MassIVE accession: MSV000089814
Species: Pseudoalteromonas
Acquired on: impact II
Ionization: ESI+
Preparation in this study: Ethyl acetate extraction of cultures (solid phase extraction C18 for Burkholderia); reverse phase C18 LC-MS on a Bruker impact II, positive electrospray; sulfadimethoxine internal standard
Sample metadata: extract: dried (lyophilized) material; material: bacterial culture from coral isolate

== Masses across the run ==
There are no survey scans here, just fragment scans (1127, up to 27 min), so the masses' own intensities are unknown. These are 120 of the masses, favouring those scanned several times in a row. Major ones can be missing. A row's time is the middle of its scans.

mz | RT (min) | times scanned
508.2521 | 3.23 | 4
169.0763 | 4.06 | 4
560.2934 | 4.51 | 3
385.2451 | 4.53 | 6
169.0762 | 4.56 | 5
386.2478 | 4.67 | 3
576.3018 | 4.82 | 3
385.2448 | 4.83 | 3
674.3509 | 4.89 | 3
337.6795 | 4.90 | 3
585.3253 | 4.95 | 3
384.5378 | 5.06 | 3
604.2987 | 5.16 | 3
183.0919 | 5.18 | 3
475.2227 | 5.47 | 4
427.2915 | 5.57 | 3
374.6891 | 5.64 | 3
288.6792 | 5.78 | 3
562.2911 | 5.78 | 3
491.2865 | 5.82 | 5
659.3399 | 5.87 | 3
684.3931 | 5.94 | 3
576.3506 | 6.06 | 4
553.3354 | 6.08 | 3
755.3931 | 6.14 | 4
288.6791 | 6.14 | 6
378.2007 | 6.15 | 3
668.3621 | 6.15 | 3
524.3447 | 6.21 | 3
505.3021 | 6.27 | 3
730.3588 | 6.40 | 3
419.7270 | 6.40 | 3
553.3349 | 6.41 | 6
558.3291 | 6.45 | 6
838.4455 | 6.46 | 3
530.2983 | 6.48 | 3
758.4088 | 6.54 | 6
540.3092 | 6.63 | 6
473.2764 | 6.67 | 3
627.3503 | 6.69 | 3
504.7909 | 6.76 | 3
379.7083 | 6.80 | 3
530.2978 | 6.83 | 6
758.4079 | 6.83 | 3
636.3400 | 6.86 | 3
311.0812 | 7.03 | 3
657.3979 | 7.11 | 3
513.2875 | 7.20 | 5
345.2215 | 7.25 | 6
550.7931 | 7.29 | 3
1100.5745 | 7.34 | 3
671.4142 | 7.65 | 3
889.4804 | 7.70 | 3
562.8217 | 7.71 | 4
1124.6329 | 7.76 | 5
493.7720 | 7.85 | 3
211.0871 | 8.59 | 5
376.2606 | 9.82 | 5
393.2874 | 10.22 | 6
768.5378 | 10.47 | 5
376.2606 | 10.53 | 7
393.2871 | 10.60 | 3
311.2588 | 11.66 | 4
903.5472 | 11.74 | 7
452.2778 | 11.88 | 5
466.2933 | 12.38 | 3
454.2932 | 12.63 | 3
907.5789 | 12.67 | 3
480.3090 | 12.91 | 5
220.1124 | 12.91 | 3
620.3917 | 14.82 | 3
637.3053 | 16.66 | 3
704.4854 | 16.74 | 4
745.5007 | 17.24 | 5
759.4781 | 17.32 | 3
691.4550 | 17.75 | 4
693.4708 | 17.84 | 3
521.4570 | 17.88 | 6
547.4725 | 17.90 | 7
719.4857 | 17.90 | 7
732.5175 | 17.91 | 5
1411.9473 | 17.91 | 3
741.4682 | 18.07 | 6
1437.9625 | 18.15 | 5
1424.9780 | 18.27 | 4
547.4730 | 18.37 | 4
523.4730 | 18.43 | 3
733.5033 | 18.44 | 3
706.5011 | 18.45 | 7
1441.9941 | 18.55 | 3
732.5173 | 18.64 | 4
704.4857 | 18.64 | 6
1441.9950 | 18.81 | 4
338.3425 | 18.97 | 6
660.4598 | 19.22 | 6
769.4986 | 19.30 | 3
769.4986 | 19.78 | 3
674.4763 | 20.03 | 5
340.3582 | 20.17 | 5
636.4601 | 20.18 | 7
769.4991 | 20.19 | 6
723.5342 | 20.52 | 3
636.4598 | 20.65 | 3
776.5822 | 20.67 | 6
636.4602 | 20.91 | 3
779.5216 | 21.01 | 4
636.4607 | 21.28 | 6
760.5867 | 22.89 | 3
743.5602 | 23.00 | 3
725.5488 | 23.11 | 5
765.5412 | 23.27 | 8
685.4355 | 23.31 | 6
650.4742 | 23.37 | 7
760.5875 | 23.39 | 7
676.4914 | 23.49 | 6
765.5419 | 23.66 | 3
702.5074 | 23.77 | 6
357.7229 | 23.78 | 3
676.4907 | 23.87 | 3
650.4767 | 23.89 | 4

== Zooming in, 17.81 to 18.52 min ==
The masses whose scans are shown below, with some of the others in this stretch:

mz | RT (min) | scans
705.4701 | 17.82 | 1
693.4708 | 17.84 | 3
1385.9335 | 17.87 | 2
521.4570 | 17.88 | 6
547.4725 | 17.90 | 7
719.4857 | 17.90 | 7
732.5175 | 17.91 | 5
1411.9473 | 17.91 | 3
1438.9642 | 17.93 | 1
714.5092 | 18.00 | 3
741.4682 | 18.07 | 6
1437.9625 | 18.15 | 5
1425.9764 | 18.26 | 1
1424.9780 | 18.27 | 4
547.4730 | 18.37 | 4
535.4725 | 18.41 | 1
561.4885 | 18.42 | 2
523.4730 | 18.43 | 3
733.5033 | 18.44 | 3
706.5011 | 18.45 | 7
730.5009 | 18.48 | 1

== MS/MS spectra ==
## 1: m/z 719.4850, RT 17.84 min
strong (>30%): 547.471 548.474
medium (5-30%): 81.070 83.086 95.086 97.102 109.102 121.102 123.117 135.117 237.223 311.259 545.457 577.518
Tentative composition C38H72O10P+.
Assigned peaks:
- 81.070 C6H9+
- 83.086 C6H11+
- 95.086 C7H11+
- 97.102 C7H13+
- 109.102 C8H13+
- 121.102 C9H13+
- 123.117 C9H15+
- 135.117 C10H15+
- 311.259 C19H35O3+
- 545.457 C35H61O4+
- 547.471 C35H63O4+
- 577.518 C37H69O4+

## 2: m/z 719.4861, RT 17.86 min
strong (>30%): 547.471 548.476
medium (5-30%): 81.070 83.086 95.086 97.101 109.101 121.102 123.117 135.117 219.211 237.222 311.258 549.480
Tentative composition C38H72O10P+.
Assigned peaks:
- 81.070 C6H9+
- 83.086 C6H11+
- 95.086 C7H11+
- 97.101 C7H13+
- 109.101 C8H13+
- 121.102 C9H13+
- 123.117 C9H15+
- 135.117 C10H15+
- 219.211 C16H27+
- 237.222 C16H29O+
- 311.258 C19H35O3+
- 547.471 C35H63O4+

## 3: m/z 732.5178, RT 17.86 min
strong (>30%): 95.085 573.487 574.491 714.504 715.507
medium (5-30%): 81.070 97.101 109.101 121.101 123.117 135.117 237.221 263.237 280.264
Mass differences fit H2O to 714.504. Small ions: 135.117 C10H15+, 123.117 C9H15+, 121.101 C9H13+, 109.101 C8H13+, 97.101 C7H13+, 95.085 C7H11+, 81.070 C6H9+. No confident formula. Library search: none.

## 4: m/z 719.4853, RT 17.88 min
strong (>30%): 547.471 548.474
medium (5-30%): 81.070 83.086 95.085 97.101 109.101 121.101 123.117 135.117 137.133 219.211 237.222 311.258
Tentative composition C38H72O10P+.
Assigned peaks:
- 81.070 C6H9+
- 83.086 C6H11+
- 95.085 C7H11+
- 97.101 C7H13+
- 109.101 C8H13+
- 121.101 C9H13+
- 123.117 C9H15+
- 135.117 C10H15+
- 137.133 C10H17+
- 219.211 C16H27+
- 237.222 C16H29O+
- 311.258 C19H35O3+
- 547.471 C35H63O4+

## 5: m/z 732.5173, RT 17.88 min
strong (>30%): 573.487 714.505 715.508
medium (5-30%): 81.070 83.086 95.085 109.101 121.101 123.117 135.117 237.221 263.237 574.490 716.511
Mass differences fit H2O to 714.505. Small ions: 135.117 C10H15+, 123.117 C9H15+, 121.101 C9H13+, 109.101 C8H13+, 95.085 C7H11+, 83.086 C6H11+, 81.070 C6H9+. No confident formula. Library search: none.

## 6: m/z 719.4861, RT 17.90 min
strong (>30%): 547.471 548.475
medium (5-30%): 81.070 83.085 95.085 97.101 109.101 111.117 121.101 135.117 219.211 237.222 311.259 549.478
Tentative composition C38H72O10P+.
Assigned peaks:
- 81.070 C6H9+
- 83.085 C6H11+
- 95.085 C7H11+
- 97.101 C7H13+
- 109.101 C8H13+
- 111.117 C8H15+
- 121.101 C9H13+
- 135.117 C10H15+
- 219.211 C16H27+
- 237.222 C16H29O+
- 311.259 C19H35O3+
- 547.471 C35H63O4+

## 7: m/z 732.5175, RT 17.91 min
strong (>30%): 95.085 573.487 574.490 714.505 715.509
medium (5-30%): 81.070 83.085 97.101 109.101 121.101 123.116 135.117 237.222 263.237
Mass differences fit H2O to 714.505. Small ions: 135.117 C10H15+, 123.116 C9H15+, 121.101 C9H13+, 109.101 C8H13+, 97.101 C7H13+, 95.085 C7H11+, 83.085 C6H11+, 81.070 C6H9+. No confident formula. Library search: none.

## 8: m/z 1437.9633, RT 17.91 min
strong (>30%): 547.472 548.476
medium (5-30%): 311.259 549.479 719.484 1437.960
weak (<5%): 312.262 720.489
Tentative composition C76H143O20P2+. Another ion of the same compound would help confirm this. Much of the strong signal is not assigned to this ion.

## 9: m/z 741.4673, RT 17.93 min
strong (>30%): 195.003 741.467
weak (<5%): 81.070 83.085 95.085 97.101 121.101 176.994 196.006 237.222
C38H71NaO10P+; most likely C38H71O10P as [M+Na]+. No structure assigned. Estimated probability 0.97. Likely class: Glycerophospholipids.
Assigned peaks:
- 97.101 C7H13+
- 195.003 C3H9NaO6P+
- 237.222 C16H29O+
- 741.467 C38H71NaO10P+ precursor

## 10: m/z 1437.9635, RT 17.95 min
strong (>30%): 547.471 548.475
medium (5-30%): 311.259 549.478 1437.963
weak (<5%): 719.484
The ion is C76H143O20P2+. Another ion of the same compound would help confirm this. Much of the strong signal is not assigned to this ion.

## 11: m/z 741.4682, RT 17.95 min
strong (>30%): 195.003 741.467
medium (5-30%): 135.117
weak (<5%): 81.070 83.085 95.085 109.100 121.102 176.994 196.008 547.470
C38H71NaO10P+; most likely C38H71O10P as [M+Na]+. No structure assigned. Estimated probability 0.98.
Assigned peaks:
- 121.102 C9H13+
- 135.117 C10H15+
- 195.003 C3H9NaO6P+
- 741.467 C38H71NaO10P+ precursor

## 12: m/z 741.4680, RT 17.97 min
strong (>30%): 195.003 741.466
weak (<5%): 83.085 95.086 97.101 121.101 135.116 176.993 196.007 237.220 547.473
C38H71NaO10P+; most likely C38H71O10P as [M+Na]+. No structure assigned. Estimated probability 0.98.
Assigned peaks:
- 121.101 C9H13+
- 135.116 C10H15+
- 195.003 C3H9NaO6P+
- 547.473 C35H63O4+
- 741.466 C38H71NaO10P+ precursor

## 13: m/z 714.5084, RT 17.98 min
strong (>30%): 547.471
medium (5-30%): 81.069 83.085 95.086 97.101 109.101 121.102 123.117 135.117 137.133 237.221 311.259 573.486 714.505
Tentative composition C39H73NO8P+. This spectrum alone may not be enough to confirm it. Estimated probability 0.66.
Assigned peaks:
- 81.069 C6H9+
- 83.085 C6H11+
- 95.086 C7H11+
- 97.101 C7H13+
- 109.101 C8H13+
- 121.102 C9H13+
- 123.117 C9H15+
- 135.117 C10H15+
- 137.133 C10H17+
- 237.221 C16H29O+
- 311.259 C19H35O3+
- 547.471 C35H63O4+
- 573.486 C37H65O4+
- 714.505 C39H73NO8P+ precursor

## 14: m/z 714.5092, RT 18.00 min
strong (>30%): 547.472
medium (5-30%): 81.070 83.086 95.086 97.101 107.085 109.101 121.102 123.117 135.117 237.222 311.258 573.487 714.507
Ranked ion formulas (unconfirmed): C39H73NO8P+, score 0.67; C46H68NO5+, score 0.30. Top candidate: [M+H]+ of C39H72NO8P. Assuming C39H73NO8P+: assigned product ions: 573.487 C37H65O4+, 547.472 C35H63O4+, 311.258 C19H35O3+, 237.222 C16H29O+, 135.117 C10H15+, 123.117 C9H15+, 121.102 C9H13+, 109.101 C8H13+, 107.085 C8H11+, 97.101 C7H13+, 95.086 C7H11+, 83.086 C6H11+, 81.070 C6H9+. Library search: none. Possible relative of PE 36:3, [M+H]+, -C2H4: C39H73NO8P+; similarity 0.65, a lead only.

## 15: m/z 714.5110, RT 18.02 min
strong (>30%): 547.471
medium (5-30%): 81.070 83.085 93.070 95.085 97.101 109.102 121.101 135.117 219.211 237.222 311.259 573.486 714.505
Small ions: 135.117 C10H15+, 121.101 C9H13+, 109.102 C8H13+, 97.101 C7H13+, 95.085 C7H11+, 93.070 C7H9+, 83.085 C6H11+, 81.070 C6H9+. Ranked ion formulas (unconfirmed): C46H68NO5+, score 0.46; C39H73NO8P+, score 0.15. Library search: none. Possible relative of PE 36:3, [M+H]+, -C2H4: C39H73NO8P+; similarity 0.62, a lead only.

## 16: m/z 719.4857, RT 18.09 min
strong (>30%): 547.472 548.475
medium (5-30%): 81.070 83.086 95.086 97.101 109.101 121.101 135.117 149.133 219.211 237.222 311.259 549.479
Tentative composition C38H72O10P+.
Assigned peaks:
- 81.070 C6H9+
- 83.086 C6H11+
- 95.086 C7H11+
- 97.101 C7H13+
- 109.101 C8H13+
- 121.101 C9H13+
- 135.117 C10H15+
- 149.133 C11H17+
- 219.211 C16H27+
- 237.222 C16H29O+
- 311.259 C19H35O3+
- 547.472 C35H63O4+

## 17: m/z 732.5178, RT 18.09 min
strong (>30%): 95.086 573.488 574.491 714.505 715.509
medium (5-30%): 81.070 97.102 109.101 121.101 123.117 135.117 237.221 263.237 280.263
Mass differences fit H2O to 714.505. Small ions: 135.117 C10H15+, 123.117 C9H15+, 121.101 C9H13+, 109.101 C8H13+, 97.102 C7H13+, 95.086 C7H11+, 81.070 C6H9+. No confident formula. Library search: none.

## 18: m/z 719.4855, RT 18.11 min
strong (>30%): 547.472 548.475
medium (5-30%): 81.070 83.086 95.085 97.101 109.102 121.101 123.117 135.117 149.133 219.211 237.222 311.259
Tentative composition C38H72O10P+.
Assigned peaks:
- 81.070 C6H9+
- 83.086 C6H11+
- 95.085 C7H11+
- 97.101 C7H13+
- 109.102 C8H13+
- 121.101 C9H13+
- 123.117 C9H15+
- 135.117 C10H15+
- 149.133 C11H17+
- 219.211 C16H27+
- 237.222 C16H29O+
- 311.259 C19H35O3+
- 547.472 C35H63O4+

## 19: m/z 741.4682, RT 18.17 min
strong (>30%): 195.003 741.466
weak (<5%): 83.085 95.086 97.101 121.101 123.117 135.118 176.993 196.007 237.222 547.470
C38H71NaO10P+; most likely C38H71O10P as [M+Na]+. No structure assigned. Estimated probability 0.97.
Assigned peaks:
- 95.086 C7H11+
- 97.101 C7H13+
- 176.993 C3H7NaO5P+
- 195.003 C3H9NaO6P+
- 741.466 C38H71NaO10P+ precursor

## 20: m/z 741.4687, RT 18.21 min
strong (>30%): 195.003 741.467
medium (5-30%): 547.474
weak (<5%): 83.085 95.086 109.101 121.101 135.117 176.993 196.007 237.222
C38H71NaO10P+; most likely C38H71O10P as [M+Na]+. No structure assigned. Estimated probability 0.97.
Assigned peaks:
- 95.086 C7H11+
- 176.993 C3H7NaO5P+
- 195.003 C3H9NaO6P+
- 237.222 C16H29O+
- 547.474 C35H63O4+
- 741.467 C38H71NaO10P+ precursor

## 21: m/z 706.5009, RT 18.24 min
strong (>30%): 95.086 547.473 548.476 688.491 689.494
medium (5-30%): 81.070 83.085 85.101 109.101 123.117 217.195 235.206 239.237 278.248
Mass differences fit H2O to 688.491. Ranked ion formulas (unconfirmed): C39H68N3O8+, score 0.76; C35H74NNaO9P+, score 0.21. Top candidate: [M+H]+ of C39H67N3O8. Assuming C39H68N3O8+: assigned ions: 688.491 C39H66N3O7+, 547.473 C35H63O4+, 278.248 C18H32NO+, 239.237 C16H31O+, 235.206 C16H27O+, 217.195 C16H25+, 123.117 C9H15+, 109.101 C8H13+, 95.086 C7H11+, 85.101 C6H13+, 83.085 C6H11+, 81.070 C6H9+. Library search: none.

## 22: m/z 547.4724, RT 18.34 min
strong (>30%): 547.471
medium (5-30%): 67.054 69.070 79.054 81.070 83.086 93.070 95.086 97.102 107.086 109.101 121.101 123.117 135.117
The ion is C35H63O4+. Estimated probability 0.99.
Assigned peaks:
- 67.054 C5H7+
- 69.070 C5H9+
- 79.054 C6H7+
- 81.070 C6H9+
- 83.086 C6H11+
- 93.070 C7H9+
- 95.086 C7H11+
- 97.102 C7H13+
- 107.086 C8H11+
- 109.101 C8H13+
- 121.101 C9H13+
- 123.117 C9H15+
- 135.117 C10H15+
- 547.471 C35H63O4+ precursor

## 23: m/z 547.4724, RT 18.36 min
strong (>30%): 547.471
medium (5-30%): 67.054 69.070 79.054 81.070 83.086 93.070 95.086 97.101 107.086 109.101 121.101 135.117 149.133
The ion is C35H63O4+. Estimated probability 0.99.
Assigned peaks:
- 67.054 C5H7+
- 69.070 C5H9+
- 79.054 C6H7+
- 81.070 C6H9+
- 83.086 C6H11+
- 93.070 C7H9+
- 95.086 C7H11+
- 97.101 C7H13+
- 107.086 C8H11+
- 109.101 C8H13+
- 121.101 C9H13+
- 135.117 C10H15+
- 149.133 C11H17+
- 547.471 C35H63O4+ precursor

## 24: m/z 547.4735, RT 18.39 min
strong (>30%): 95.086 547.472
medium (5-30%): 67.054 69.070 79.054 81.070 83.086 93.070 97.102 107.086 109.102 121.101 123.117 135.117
The ion is C35H63O4+. Estimated probability 0.99.
Assigned peaks:
- 67.054 C5H7+
- 69.070 C5H9+
- 79.054 C6H7+
- 81.070 C6H9+
- 83.086 C6H11+
- 93.070 C7H9+
- 95.086 C7H11+
- 97.102 C7H13+
- 107.086 C8H11+
- 109.102 C8H13+
- 121.101 C9H13+
- 123.117 C9H15+
- 135.117 C10H15+
- 547.472 C35H63O4+ precursor

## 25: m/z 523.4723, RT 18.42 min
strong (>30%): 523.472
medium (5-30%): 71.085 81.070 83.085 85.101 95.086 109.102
The ion is C33H63O4+. Estimated probability 0.99.
Assigned peaks:
- 71.085 C5H11+
- 81.070 C6H9+
- 83.085 C6H11+
- 85.101 C6H13+
- 95.086 C7H11+
- 109.102 C8H13+
- 523.472 C33H63O4+ precursor

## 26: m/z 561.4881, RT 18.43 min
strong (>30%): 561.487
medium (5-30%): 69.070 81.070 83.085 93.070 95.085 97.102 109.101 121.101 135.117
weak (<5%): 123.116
The ion is C36H65O4+. Estimated probability 1.00.
Assigned peaks:
- 69.070 C5H9+
- 81.070 C6H9+
- 83.085 C6H11+
- 93.070 C7H9+
- 95.085 C7H11+
- 97.102 C7H13+
- 109.101 C8H13+
- 121.101 C9H13+
- 123.116 C9H15+
- 135.117 C10H15+
- 561.487 C36H65O4+ precursor

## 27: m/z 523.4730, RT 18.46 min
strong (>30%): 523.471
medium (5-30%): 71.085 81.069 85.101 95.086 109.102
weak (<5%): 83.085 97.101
The ion is C33H63O4+. Estimated probability 0.99. Likely class: Glycerolipids.
Assigned peaks:
- 71.085 C5H11+
- 81.069 C6H9+
- 83.085 C6H11+
- 85.101 C6H13+
- 95.086 C7H11+
- 97.101 C7H13+
- 109.102 C8H13+
- 523.471 C33H63O4+ precursor

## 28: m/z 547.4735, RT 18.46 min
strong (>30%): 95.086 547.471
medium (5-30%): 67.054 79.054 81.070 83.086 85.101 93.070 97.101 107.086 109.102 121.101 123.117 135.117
The ion is C35H63O4+. Estimated probability 0.99.
Assigned peaks:
- 67.054 C5H7+
- 79.054 C6H7+
- 81.070 C6H9+
- 83.086 C6H11+
- 85.101 C6H13+
- 93.070 C7H9+
- 95.086 C7H11+
- 97.101 C7H13+
- 107.086 C8H11+
- 109.102 C8H13+
- 121.101 C9H13+
- 123.117 C9H15+
- 135.117 C10H15+
- 547.471 C35H63O4+ precursor

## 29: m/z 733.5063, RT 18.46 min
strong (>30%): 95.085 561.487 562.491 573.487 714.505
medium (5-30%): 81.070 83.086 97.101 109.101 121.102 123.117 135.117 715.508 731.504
Tentative composition C39H74O10P+.
Assigned peaks:
- 81.070 C6H9+
- 83.086 C6H11+
- 95.085 C7H11+
- 97.101 C7H13+
- 109.101 C8H13+
- 121.102 C9H13+
- 123.117 C9H15+
- 135.117 C10H15+
- 561.487 C36H65O4+
- 573.487 C37H65O4+

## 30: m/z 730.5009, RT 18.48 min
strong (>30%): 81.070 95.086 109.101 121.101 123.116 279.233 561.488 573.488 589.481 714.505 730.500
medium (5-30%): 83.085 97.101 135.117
Mass differences fit C2H8NO4P to 589.481. Small ions: 135.117 C10H15+, 123.116 C9H15+, 121.101 C9H13+, 109.101 C8H13+, 97.101 C7H13+, 95.086 C7H11+, 83.085 C6H11+, 81.070 C6H9+. Ranked ion formulas (unconfirmed): C41H68N3O8+, score 0.11. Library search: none.

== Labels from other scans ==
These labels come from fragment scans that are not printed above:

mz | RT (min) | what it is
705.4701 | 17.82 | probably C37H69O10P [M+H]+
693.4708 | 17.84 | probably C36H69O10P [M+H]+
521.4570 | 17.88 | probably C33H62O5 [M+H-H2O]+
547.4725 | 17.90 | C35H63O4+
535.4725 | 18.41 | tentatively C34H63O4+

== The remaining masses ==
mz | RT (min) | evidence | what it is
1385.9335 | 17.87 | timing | probably [2M+H]+ of the molecule that gives 693.4708 (C36H69O10P)
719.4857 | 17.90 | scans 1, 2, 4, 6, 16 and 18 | tentatively C38H72O10P+
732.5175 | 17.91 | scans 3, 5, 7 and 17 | unknown
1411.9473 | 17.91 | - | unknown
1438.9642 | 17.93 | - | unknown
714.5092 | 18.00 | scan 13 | tentatively C39H73NO8P+
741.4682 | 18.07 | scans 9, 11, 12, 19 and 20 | probably C38H71O10P [M+Na]+
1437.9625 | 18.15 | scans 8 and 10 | tentatively C76H143O20P2+ (the spectrum may be mixed)
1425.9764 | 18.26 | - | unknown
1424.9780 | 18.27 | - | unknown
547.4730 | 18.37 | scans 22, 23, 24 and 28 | C35H63O4+
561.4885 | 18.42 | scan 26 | C36H65O4+
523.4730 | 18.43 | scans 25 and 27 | C33H63O4+
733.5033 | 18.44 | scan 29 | tentatively C39H74O10P+
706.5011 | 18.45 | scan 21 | unknown
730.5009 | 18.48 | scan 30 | unknown

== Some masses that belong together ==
- At 17.84 min, 2 masses probably come from one molecule, C36H69O10P: 693.4708 [M+H]+ and 1385.9335 [2M+H]+.